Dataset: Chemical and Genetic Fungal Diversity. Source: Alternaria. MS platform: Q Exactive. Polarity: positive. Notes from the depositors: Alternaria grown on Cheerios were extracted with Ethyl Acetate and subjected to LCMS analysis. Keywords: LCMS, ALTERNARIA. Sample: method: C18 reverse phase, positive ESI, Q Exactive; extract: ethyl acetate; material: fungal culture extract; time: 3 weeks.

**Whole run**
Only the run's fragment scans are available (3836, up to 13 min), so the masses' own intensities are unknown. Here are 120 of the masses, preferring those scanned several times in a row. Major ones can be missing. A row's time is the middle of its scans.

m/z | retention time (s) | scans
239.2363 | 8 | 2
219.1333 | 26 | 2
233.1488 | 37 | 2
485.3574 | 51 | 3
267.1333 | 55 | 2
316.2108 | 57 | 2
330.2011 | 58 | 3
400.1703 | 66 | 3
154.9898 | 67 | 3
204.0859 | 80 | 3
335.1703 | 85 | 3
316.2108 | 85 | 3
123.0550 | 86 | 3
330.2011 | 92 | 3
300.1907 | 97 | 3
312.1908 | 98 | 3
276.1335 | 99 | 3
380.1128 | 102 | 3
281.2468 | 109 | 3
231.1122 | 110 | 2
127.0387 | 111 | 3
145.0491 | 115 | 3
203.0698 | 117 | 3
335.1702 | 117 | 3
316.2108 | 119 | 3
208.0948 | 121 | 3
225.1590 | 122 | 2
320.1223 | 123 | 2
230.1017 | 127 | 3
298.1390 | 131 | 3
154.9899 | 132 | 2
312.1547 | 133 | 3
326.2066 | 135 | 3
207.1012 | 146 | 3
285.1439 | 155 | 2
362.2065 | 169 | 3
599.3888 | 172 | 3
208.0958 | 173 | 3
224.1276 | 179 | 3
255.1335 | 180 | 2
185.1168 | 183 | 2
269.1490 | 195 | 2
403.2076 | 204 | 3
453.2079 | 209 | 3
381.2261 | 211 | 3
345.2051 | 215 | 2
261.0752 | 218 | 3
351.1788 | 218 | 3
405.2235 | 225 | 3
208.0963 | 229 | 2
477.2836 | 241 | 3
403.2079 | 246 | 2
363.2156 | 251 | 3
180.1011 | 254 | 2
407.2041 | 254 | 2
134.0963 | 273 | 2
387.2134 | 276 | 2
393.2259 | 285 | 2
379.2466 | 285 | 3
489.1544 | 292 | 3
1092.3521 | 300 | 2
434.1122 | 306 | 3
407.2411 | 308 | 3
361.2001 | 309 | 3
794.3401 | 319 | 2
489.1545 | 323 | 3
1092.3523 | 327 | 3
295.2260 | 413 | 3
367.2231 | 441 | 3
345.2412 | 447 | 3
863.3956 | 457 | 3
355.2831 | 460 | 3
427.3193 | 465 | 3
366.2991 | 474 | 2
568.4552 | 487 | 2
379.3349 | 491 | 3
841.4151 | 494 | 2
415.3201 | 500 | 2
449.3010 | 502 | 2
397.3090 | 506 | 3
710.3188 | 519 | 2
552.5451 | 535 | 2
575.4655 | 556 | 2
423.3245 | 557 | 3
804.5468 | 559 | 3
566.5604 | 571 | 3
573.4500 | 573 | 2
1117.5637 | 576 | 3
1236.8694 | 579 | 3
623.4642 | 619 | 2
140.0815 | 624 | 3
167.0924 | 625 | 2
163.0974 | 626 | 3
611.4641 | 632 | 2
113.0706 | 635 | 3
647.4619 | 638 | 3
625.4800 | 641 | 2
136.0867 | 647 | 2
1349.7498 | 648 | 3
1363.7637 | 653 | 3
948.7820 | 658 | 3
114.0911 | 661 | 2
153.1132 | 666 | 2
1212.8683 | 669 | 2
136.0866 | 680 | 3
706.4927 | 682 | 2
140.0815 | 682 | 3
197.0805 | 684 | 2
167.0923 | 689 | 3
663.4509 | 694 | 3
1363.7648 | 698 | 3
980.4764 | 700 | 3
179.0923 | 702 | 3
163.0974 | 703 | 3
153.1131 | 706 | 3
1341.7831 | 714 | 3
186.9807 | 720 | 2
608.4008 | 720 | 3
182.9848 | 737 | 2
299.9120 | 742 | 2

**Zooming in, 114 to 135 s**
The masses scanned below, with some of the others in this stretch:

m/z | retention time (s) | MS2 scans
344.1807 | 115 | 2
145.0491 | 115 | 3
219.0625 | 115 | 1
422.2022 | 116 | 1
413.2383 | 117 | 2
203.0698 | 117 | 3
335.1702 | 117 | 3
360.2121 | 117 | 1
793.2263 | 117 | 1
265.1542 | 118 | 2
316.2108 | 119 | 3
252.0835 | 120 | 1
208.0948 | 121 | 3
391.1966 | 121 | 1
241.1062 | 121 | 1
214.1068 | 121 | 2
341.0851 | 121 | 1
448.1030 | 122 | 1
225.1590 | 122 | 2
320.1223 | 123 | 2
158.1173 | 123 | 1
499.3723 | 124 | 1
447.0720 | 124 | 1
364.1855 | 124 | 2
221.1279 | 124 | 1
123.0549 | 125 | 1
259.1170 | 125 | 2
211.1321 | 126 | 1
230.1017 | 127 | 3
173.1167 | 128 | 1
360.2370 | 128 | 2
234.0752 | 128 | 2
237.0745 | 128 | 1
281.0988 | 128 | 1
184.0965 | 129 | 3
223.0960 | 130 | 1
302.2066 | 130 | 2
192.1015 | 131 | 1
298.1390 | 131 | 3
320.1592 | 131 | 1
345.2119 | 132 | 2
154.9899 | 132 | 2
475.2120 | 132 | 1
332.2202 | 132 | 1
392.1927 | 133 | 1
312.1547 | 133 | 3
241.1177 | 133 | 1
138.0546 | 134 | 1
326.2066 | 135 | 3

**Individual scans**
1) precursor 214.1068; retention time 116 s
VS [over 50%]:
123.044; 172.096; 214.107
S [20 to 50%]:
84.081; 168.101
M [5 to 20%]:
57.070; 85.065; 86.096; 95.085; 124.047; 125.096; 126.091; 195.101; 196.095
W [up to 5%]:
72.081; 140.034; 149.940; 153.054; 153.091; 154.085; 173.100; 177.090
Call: Ion formula C10H16NO4+; adduct and structure open.
Peak assignments: 214.107: C10H16NO4+ precursor | 172.096: C8H14NO3+ | 168.101: C9H14NO2+ | 153.091: C9H13O2+ | 126.091: C7H12NO+ | 125.096: C8H13O+ | 123.044: C7H7O2+ | 95.085: C7H11+ | 86.096: C5H12N+ | 85.065: C5H9O+ | 84.081: C5H10N+ | 57.070: C4H9+

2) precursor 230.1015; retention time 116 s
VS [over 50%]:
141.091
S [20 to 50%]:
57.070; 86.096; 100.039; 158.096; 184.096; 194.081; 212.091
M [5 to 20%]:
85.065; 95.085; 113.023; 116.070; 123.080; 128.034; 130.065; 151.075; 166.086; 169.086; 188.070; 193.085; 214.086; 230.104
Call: Likely formula C10H15NO5 ([M+H]+, ion C10H16NO5+).
Peak assignments: 230.104: C10H16NO5+ precursor | 212.091: C10H14NO4+ | 194.081: C10H12NO3+ | 184.096: C9H14NO3+ | 169.086: C9H13O3+ | 166.086: C9H12NO2+ | 151.075: C9H11O2+ | 141.091: C8H13O2+ | 130.065: C9H8N+ | 128.034: C5H6NO3+ | 123.080: C8H11O+ | 116.070: C5H10NO2+ | 113.023: C5H5O3+ | 100.039: C4H6NO2+ | 95.085: C7H11+ | 86.096: C5H12N+ | 85.065: C5H9O+ | 57.070: C4H9+

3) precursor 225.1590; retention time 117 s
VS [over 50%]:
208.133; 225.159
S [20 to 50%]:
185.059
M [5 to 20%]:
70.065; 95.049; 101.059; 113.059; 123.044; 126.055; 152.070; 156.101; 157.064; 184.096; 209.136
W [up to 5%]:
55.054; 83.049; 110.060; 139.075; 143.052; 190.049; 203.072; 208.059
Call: Ion formula C12H21N2O2+; adduct and structure open.
Peak assignments: 225.159: C12H21N2O2+ precursor | 208.133: C12H18NO2+ | 156.101: C8H14NO2+ | 152.070: C8H10NO2+ | 126.055: C6H8NO2+ | 123.044: C7H7O2+ | 113.059: C6H9O2+ | 110.060: C6H8NO+ | 101.059: C5H9O2+ | 95.049: C6H7O+ | 70.065: C4H8N+

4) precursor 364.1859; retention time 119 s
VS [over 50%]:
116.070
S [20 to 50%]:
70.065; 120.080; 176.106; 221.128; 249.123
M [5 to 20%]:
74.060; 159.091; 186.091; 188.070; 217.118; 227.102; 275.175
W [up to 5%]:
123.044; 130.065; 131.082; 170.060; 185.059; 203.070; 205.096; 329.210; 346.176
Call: Likely Phe-Thr-Pro, CC(O)C(NC(=O)C(N)Cc1ccccc1)C(=O)N1CCCC1C(=O)O or a close isomer (C18H25N3O5, [M+H]+). Class: Carboxylic acids and derivatives.
Peak assignments: 346.176: C18H24N3O4+ | 275.175: C16H23N2O2+ | 249.123: C13H17N2O3+ | 227.102: C10H15N2O4+ | 221.128: C12H17N2O2+ | 217.118: C9H17N2O4+ | 205.096: C11H13N2O2+ | 188.070: C11H10NO2+ | 186.091: C12H12NO+ | 176.106: C11H14NO+ | 159.091: C10H11N2+ | 120.080: C8H10N+ | 116.070: C5H10NO2+ | 74.060: C3H8NO+ | 70.065: C4H8N+

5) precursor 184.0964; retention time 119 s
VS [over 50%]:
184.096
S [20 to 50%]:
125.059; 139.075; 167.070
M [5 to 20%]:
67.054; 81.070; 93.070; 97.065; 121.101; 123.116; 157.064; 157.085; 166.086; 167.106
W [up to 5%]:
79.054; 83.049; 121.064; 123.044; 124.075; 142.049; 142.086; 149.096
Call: Ion formula C9H14NO3+; adduct and structure open.
Peak assignments: 184.096: C9H14NO3+ precursor | 167.070: C9H11O3+ | 166.086: C9H12NO2+ | 157.085: C8H13O3+ | 142.086: C7H12NO2+ | 142.049: C6H8NO3+ | 139.075: C8H11O2+ | 125.059: C7H9O2+ | 124.075: C7H10NO+ | 123.044: C7H7O2+ | 121.064: C8H9O+ | 97.065: C6H9O+ | 93.070: C7H9+ | 83.049: C5H7O+ | 81.070: C6H9+ | 79.054: C6H7+ | 67.054: C5H7+

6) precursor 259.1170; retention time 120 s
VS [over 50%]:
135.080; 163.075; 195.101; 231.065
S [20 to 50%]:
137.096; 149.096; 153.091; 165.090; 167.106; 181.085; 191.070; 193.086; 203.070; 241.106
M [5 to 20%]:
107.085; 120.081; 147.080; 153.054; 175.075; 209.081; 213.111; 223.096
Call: Likely formula C12H18O6 ([M+H]+, ion C12H19O6+).
Peak assignments: 241.106: C12H17O5+ | 223.096: C12H15O4+ | 213.111: C11H17O4+ | 209.081: C11H13O4+ | 195.101: C11H15O3+ | 193.086: C11H13O3+ | 191.070: C11H11O3+ | 181.085: C10H13O3+ | 175.075: C11H11O2+ | 167.106: C10H15O2+ | 163.075: C10H11O2+ | 153.091: C9H13O2+ | 153.054: C8H9O3+ | 149.096: C10H13O+ | 147.080: C10H11O+ | 137.096: C9H13O+ | 135.080: C9H11O+ | 107.085: C8H11+

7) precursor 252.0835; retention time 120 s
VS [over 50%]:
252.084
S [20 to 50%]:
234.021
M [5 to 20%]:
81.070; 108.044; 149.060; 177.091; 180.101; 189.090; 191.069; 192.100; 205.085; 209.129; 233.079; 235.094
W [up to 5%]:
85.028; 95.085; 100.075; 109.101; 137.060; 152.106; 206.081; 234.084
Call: Ion formula C10H15NNaO5+; adduct and structure open. This ion alone may not settle the call.

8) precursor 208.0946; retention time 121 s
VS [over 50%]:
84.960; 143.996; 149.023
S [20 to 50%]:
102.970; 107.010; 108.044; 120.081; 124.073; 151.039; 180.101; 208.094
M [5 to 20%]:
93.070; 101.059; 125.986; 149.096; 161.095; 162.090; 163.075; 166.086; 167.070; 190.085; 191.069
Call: Tentative composition C9H15NNaO3+. This spectrum alone may not be enough to confirm it.

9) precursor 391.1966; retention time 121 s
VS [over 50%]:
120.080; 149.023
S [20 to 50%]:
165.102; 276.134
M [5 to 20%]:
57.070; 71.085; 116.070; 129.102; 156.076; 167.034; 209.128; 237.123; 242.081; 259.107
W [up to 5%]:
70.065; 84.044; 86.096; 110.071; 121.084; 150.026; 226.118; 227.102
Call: Tentatively Phe-Gln-Pro, NC(=O)CCC(NC(=O)C(N)Cc1ccccc1)C(=O)N1CCCC1C(=O)O or a related isomer (C19H26N4O5, [M+H]+). Class: Carboxylic acids and derivatives.
Peak assignments: 276.134: C14H18N3O3+ | 259.107: C14H15N2O3+ | 242.081: C14H12NO3+ | 237.123: C12H17N2O3+ | 209.128: C11H17N2O2+ | 167.034: C8H7O4+ | 165.102: C9H13N2O+ | 156.076: C6H10N3O2+ | 149.023: C8H5O3+ | 129.102: C6H13N2O+ | 120.080: C8H10N+ | 116.070: C5H10NO2+ | 110.071: C5H8N3+ | 86.096: C5H12N+ | 71.085: C5H11+ | 70.065: C4H8N+ | 57.070: C4H9+

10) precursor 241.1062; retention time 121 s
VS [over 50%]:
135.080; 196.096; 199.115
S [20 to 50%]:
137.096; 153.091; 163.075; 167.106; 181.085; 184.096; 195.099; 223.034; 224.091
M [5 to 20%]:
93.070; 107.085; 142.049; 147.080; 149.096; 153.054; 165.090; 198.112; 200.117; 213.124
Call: Appears at about the same time as scan 6, and together they fit one molecule, C12H18O6, as [M+H]+ there and [M+H-H2O]+ here. Without that clue: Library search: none. No formula scored well. Mass differences fit C2H4O2 to 181.085, C2H2O3 to 167.106. By mass alone: 153.054 C8H9O3+, 149.096 C10H13O+, 137.096 C9H13O+, 135.080 C9H11O+, 107.085 C8H11+, 93.070 C7H9+.

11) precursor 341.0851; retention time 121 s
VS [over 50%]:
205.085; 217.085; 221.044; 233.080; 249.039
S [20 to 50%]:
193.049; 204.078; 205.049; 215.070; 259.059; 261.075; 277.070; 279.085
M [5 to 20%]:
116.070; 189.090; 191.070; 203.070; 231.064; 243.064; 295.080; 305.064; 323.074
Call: C15H17O9+ fits the precursor's mass; [M+H]+ of C15H16O9. Structure not assigned.
Peak assignments: 323.074: C15H15O8+ | 305.064: C15H13O7+ | 295.080: C14H15O7+ | 279.085: C14H15O6+ | 277.070: C14H13O6+ | 261.075: C14H13O5+ | 259.059: C14H11O5+ | 249.039: C12H9O6+ | 243.064: C14H11O4+ | 233.080: C13H13O4+ | 231.064: C13H11O4+ | 221.044: C11H9O5+ | 217.085: C13H13O3+ | 215.070: C13H11O3+ | 205.085: C12H13O3+ | 205.049: C11H9O4+ | 204.078: C12H12O3+• | 203.070: C12H11O3+ | 193.049: C10H9O4+ | 191.070: C11H11O3+ | 189.090: C12H13O2+

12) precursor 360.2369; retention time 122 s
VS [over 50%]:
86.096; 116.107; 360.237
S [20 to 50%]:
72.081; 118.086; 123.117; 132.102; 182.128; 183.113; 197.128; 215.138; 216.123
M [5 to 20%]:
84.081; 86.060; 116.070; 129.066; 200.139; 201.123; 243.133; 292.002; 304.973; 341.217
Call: Likely formula C18H33NO6 ([M+H]+, ion C18H34NO6+). This scan alone may not settle the call.
Peak assignments: 360.237: C18H34NO6+ precursor | 216.123: C10H18NO4+ | 132.102: C6H14NO2+ | 123.117: C9H15+ | 118.086: C5H12NO2+ | 116.107: C6H14NO+ | 116.070: C5H10NO2+ | 86.096: C5H12N+ | 86.060: C4H8NO+ | 84.081: C5H10N+ | 72.081: C4H10N+

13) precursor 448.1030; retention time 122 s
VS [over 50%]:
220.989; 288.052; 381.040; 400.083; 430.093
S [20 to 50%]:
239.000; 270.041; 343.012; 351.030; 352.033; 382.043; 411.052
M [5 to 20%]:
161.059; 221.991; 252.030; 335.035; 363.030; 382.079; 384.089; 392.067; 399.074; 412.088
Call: Formula only (level 4): C17H15ClFN9O3, [M+H]+.
Peak assignments: 430.093: C17H14ClFN9O2+ | 400.083: C16H12ClFN9O+ | 399.074: C16H11ClFN9O+• | 392.067: C15H12ClFN7O3+ | 384.089: C16H12ClFN9+ | 382.079: C17H13ClN7O2+ | 381.040: C16H7ClFN8O+

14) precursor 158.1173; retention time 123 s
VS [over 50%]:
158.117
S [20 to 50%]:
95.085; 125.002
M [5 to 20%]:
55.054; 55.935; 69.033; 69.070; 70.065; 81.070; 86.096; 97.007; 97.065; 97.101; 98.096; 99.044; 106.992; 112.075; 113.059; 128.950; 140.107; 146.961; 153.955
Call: Ion formula C8H16NO2+; adduct and structure open.
Peak assignments: 158.117: C8H16NO2+ precursor | 140.107: C8H14NO+ | 113.059: C6H9O2+ | 112.075: C6H10NO+ | 99.044: C5H7O2+ | 98.096: C6H12N+ | 97.101: C7H13+ | 97.065: C6H9O+ | 95.085: C7H11+ | 86.096: C5H12N+ | 81.070: C6H9+ | 70.065: C4H8N+ | 69.070: C5H9+ | 69.033: C4H5O+ | 55.054: C4H7+

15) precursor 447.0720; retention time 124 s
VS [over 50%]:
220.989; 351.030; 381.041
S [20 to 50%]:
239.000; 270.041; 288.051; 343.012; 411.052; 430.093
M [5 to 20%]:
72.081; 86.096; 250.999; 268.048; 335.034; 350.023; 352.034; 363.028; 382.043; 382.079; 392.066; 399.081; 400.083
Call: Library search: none. Ranked ion formulas (unconfirmed): C16H20ClN4O7S+ 0.10; C20H16N4NaO5S+ 0.10. Mass differences fit 2 H2O to 411.052. By mass alone: 86.096 C5H12N+, 72.081 C4H10N+.

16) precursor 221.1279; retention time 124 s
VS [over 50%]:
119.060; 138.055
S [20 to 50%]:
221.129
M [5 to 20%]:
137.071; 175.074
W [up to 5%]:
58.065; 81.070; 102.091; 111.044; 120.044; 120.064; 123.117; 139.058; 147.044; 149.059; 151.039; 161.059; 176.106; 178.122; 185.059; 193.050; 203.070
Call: Tentative composition C12H17N2O2+.
Peak assignments: 221.129: C12H17N2O2+ precursor | 175.074: C11H11O2+ | 149.059: C9H9O2+ | 138.055: C7H8NO2+ | 137.071: C7H9N2O+ | 119.060: C7H7N2+ | 58.065: C3H8N+

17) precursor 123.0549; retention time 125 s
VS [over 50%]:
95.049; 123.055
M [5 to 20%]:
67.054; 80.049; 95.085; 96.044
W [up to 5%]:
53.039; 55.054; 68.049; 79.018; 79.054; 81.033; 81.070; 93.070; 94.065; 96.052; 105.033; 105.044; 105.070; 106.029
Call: Ion formula C6H7N2O+; adduct and structure open.

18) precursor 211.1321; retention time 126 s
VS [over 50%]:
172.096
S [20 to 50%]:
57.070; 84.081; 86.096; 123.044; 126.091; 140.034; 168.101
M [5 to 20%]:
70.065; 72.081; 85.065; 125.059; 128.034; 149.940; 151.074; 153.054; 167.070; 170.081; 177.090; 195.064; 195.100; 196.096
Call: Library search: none. No formula scored well. By mass alone: 153.054 C8H9O3+, 125.059 C7H9O2+, 123.044 C7H7O2+, 86.096 C5H12N+, 85.065 C5H9O+, 72.081 C4H10N+, 57.070 C4H9+.

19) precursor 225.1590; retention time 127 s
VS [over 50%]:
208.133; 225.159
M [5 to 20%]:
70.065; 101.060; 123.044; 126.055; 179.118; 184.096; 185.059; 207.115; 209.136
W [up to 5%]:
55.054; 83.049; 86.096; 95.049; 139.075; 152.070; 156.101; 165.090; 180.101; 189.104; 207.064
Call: Ion formula C12H21N2O2+; adduct and structure open.
Peak assignments: 225.159: C12H21N2O2+ precursor | 208.133: C12H18NO2+ | 179.118: C10H15N2O+ | 156.101: C8H14NO2+ | 152.070: C8H10NO2+ | 139.075: C8H11O2+ | 126.055: C6H8NO2+ | 123.044: C7H7O2+ | 101.060: C5H9O2+ | 95.049: C6H7O+ | 70.065: C4H8N+

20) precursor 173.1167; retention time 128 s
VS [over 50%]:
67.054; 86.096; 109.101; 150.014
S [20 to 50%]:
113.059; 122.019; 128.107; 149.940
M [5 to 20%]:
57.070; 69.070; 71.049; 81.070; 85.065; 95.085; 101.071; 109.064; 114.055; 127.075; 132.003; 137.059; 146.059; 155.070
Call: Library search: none. No formula scored well. Mass differences fit C2H6O to 127.075, CH2O2 + H2O to 109.101. By mass alone: 128.107 C7H14NO+, 127.075 C7H11O2+, 114.055 C5H8NO2+, 113.059 C6H9O2+, 109.101 C8H13+, 101.071 C4H9N2O+, 95.085 C7H11+, 85.065 C5H9O+, 81.070 C6H9+, 71.049 C4H7O+, 69.070 C5H9+, 67.054 C5H7+, 57.070 C4H9+.

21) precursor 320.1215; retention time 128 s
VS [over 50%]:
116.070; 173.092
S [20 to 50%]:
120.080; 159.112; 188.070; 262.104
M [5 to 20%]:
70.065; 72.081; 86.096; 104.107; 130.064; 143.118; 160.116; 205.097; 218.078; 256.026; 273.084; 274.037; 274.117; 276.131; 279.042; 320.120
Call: Tentatively aspartyltryptophan, NC(CC(=O)O)C(=O)NC(Cc1c[nH]c2ccccc12)C(=O)O or a related isomer (C15H17N3O5, [M+H]+).
Ranked candidates for C15H17N3O5 [M+H]+: aspartyltryptophan, NC(CC(=O)O)C(=O)NC(Cc1c[nH]c2ccccc12)C(=O)O 0.35 | not listed 0.65
Peak assignments: 320.120: C15H18N3O5+ precursor | 274.117: C14H16N3O3+ | 205.097: C11H13N2O2+ | 188.070: C11H10NO2+ | 173.092: C7H13N2O3+ | 130.064: C9H8N+ | 120.080: C8H10N+ | 116.070: C5H10NO2+ | 86.096: C5H12N+ | 72.081: C4H10N+ | 70.065: C4H8N+

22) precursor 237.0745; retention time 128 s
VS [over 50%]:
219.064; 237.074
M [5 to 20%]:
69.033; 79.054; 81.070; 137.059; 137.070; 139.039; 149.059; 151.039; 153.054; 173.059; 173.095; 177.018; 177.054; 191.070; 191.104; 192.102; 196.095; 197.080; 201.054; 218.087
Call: Likely formula C12H12O5 ([M+H]+, ion C12H13O5+).
Peak assignments: 237.074: C12H13O5+ precursor | 219.064: C12H11O4+ | 201.054: C12H9O3+ | 191.070: C11H11O3+ | 177.054: C10H9O3+ | 177.018: C9H5O4+ | 173.059: C11H9O2+ | 153.054: C8H9O3+ | 151.039: C8H7O3+ | 149.059: C9H9O2+ | 139.039: C7H7O3+ | 137.059: C8H9O2+ | 81.070: C6H9+ | 79.054: C6H7+ | 69.033: C4H5O+

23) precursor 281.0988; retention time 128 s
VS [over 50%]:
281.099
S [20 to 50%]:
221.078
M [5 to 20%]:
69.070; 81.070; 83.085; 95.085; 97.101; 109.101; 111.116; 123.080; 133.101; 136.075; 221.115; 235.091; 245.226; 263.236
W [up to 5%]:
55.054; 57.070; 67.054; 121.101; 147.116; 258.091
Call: Appears at about the same time as scan 6, and together they fit one molecule, C12H18O6, as [M+H]+ there and [M+Na]+ here. Going by this scan only: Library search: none. No formula scored well. Mass differences fit C2H4O2 to 221.078. By mass alone: 136.075 C8H10NO+, 123.080 C8H11O+, 121.101 C9H13+, 111.116 C8H15+, 109.101 C8H13+, 97.101 C7H13+, 95.085 C7H11+, 83.085 C6H11+, 81.070 C6H9+, 69.070 C5H9+, 67.054 C5H7+, 57.070 C4H9+, 55.054 C4H7+.

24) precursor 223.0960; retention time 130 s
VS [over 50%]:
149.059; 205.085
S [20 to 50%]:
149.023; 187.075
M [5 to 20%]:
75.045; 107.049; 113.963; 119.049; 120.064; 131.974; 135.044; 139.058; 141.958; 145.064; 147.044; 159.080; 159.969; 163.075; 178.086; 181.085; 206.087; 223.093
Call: Ion formula C12H15O4+; adduct and structure open.
Peak assignments: 205.085: C12H13O3+ | 187.075: C12H11O2+ | 181.085: C10H13O3+ | 163.075: C10H11O2+ | 159.080: C11H11O+ | 149.059: C9H9O2+ | 149.023: C8H5O3+ | 147.044: C9H7O2+ | 145.064: C10H9O+ | 135.044: C8H7O2+ | 119.049: C8H7O+ | 107.049: C7H7O+ | 75.045: C3H7O2+

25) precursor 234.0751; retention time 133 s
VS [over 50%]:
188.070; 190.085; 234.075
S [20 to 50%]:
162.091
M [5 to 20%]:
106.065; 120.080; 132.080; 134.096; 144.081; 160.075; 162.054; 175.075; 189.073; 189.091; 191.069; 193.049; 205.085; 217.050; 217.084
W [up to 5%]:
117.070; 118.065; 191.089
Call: Ion formula C12H12NO4+; adduct and structure open. This scan alone may not settle the call.
Peak assignments: 234.075: C12H12NO4+ precursor | 217.050: C12H9O4+ | 193.049: C10H9O4+ | 191.069: C11H11O3+ | 190.085: C11H12NO2+ | 188.070: C11H10NO2+ | 175.075: C11H11O2+ | 162.091: C10H12NO+ | 162.054: C9H8NO2+ | 160.075: C10H10NO+ | 144.081: C10H10N+ | 134.096: C9H12N+ | 132.080: C9H10N+ | 120.080: C8H10N+ | 118.065: C8H8N+ | 117.070: C9H9+ | 106.065: C7H8N+

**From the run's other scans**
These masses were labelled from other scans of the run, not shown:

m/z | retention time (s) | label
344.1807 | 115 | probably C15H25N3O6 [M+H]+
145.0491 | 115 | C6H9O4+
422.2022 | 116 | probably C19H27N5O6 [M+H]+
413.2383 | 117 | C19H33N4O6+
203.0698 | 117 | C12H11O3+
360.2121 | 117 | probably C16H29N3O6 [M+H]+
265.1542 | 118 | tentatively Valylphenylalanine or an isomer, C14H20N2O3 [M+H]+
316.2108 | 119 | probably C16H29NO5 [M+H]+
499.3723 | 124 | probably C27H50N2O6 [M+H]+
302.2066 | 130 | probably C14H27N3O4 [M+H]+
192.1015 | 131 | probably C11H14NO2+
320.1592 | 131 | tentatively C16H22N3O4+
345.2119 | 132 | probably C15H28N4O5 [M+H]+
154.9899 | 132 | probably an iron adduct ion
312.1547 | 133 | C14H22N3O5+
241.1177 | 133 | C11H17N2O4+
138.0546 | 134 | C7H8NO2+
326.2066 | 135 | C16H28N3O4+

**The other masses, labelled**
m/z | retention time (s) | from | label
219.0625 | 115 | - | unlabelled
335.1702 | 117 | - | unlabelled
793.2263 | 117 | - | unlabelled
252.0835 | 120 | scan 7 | probably C10H15NNaO5+
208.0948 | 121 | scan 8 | tentatively C9H15NNaO3+
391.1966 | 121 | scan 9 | tentatively Phe-Gln-Pro or an isomer, C19H26N4O5 [M+H]+
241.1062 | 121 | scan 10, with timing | probably [M+H-H2O]+ of the molecule that gives 259.1170 (C12H18O6)
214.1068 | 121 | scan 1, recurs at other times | C10H16NO4+ (perhaps background, or a peak's tail)
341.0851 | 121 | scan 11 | probably C15H16O9 [M+H]+
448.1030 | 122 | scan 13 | probably C17H15ClFN9O3 [M+H]+
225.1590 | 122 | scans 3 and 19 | C12H21N2O2+
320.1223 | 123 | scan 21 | tentatively aspartyltryptophan or an isomer, C15H17N3O5 [M+H]+
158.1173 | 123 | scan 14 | C8H16NO2+
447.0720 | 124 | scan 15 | unlabelled
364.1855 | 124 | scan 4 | likely Phe-Thr-Pro or an isomer, C18H25N3O5 [M+H]+
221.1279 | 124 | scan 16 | tentatively C12H17N2O2+
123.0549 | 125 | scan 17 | probably C6H7N2O+
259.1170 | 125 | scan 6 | probably C12H18O6 [M+H]+
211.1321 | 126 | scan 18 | unlabelled
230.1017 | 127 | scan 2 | probably C10H15NO5 [M+H]+
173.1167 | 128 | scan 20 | unlabelled
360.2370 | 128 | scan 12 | probably C18H33NO6 [M+H]+
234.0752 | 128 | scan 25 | probably C12H12NO4+
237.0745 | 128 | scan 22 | probably C12H12O5 [M+H]+
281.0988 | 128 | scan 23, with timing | probably [M+Na]+ of the molecule that gives 259.1170 (C12H18O6)
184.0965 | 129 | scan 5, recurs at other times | C9H14NO3+ (perhaps background, or a peak's tail)
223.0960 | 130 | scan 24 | C12H15O4+
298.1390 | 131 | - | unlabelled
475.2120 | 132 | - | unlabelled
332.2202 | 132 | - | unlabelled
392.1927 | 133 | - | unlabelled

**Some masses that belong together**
- At 125 s, 3 masses probably come from one molecule, C12H18O6: 259.1170 [M+H]+, 281.0988 [M+Na]+ and 241.1062 [M+H-H2O]+.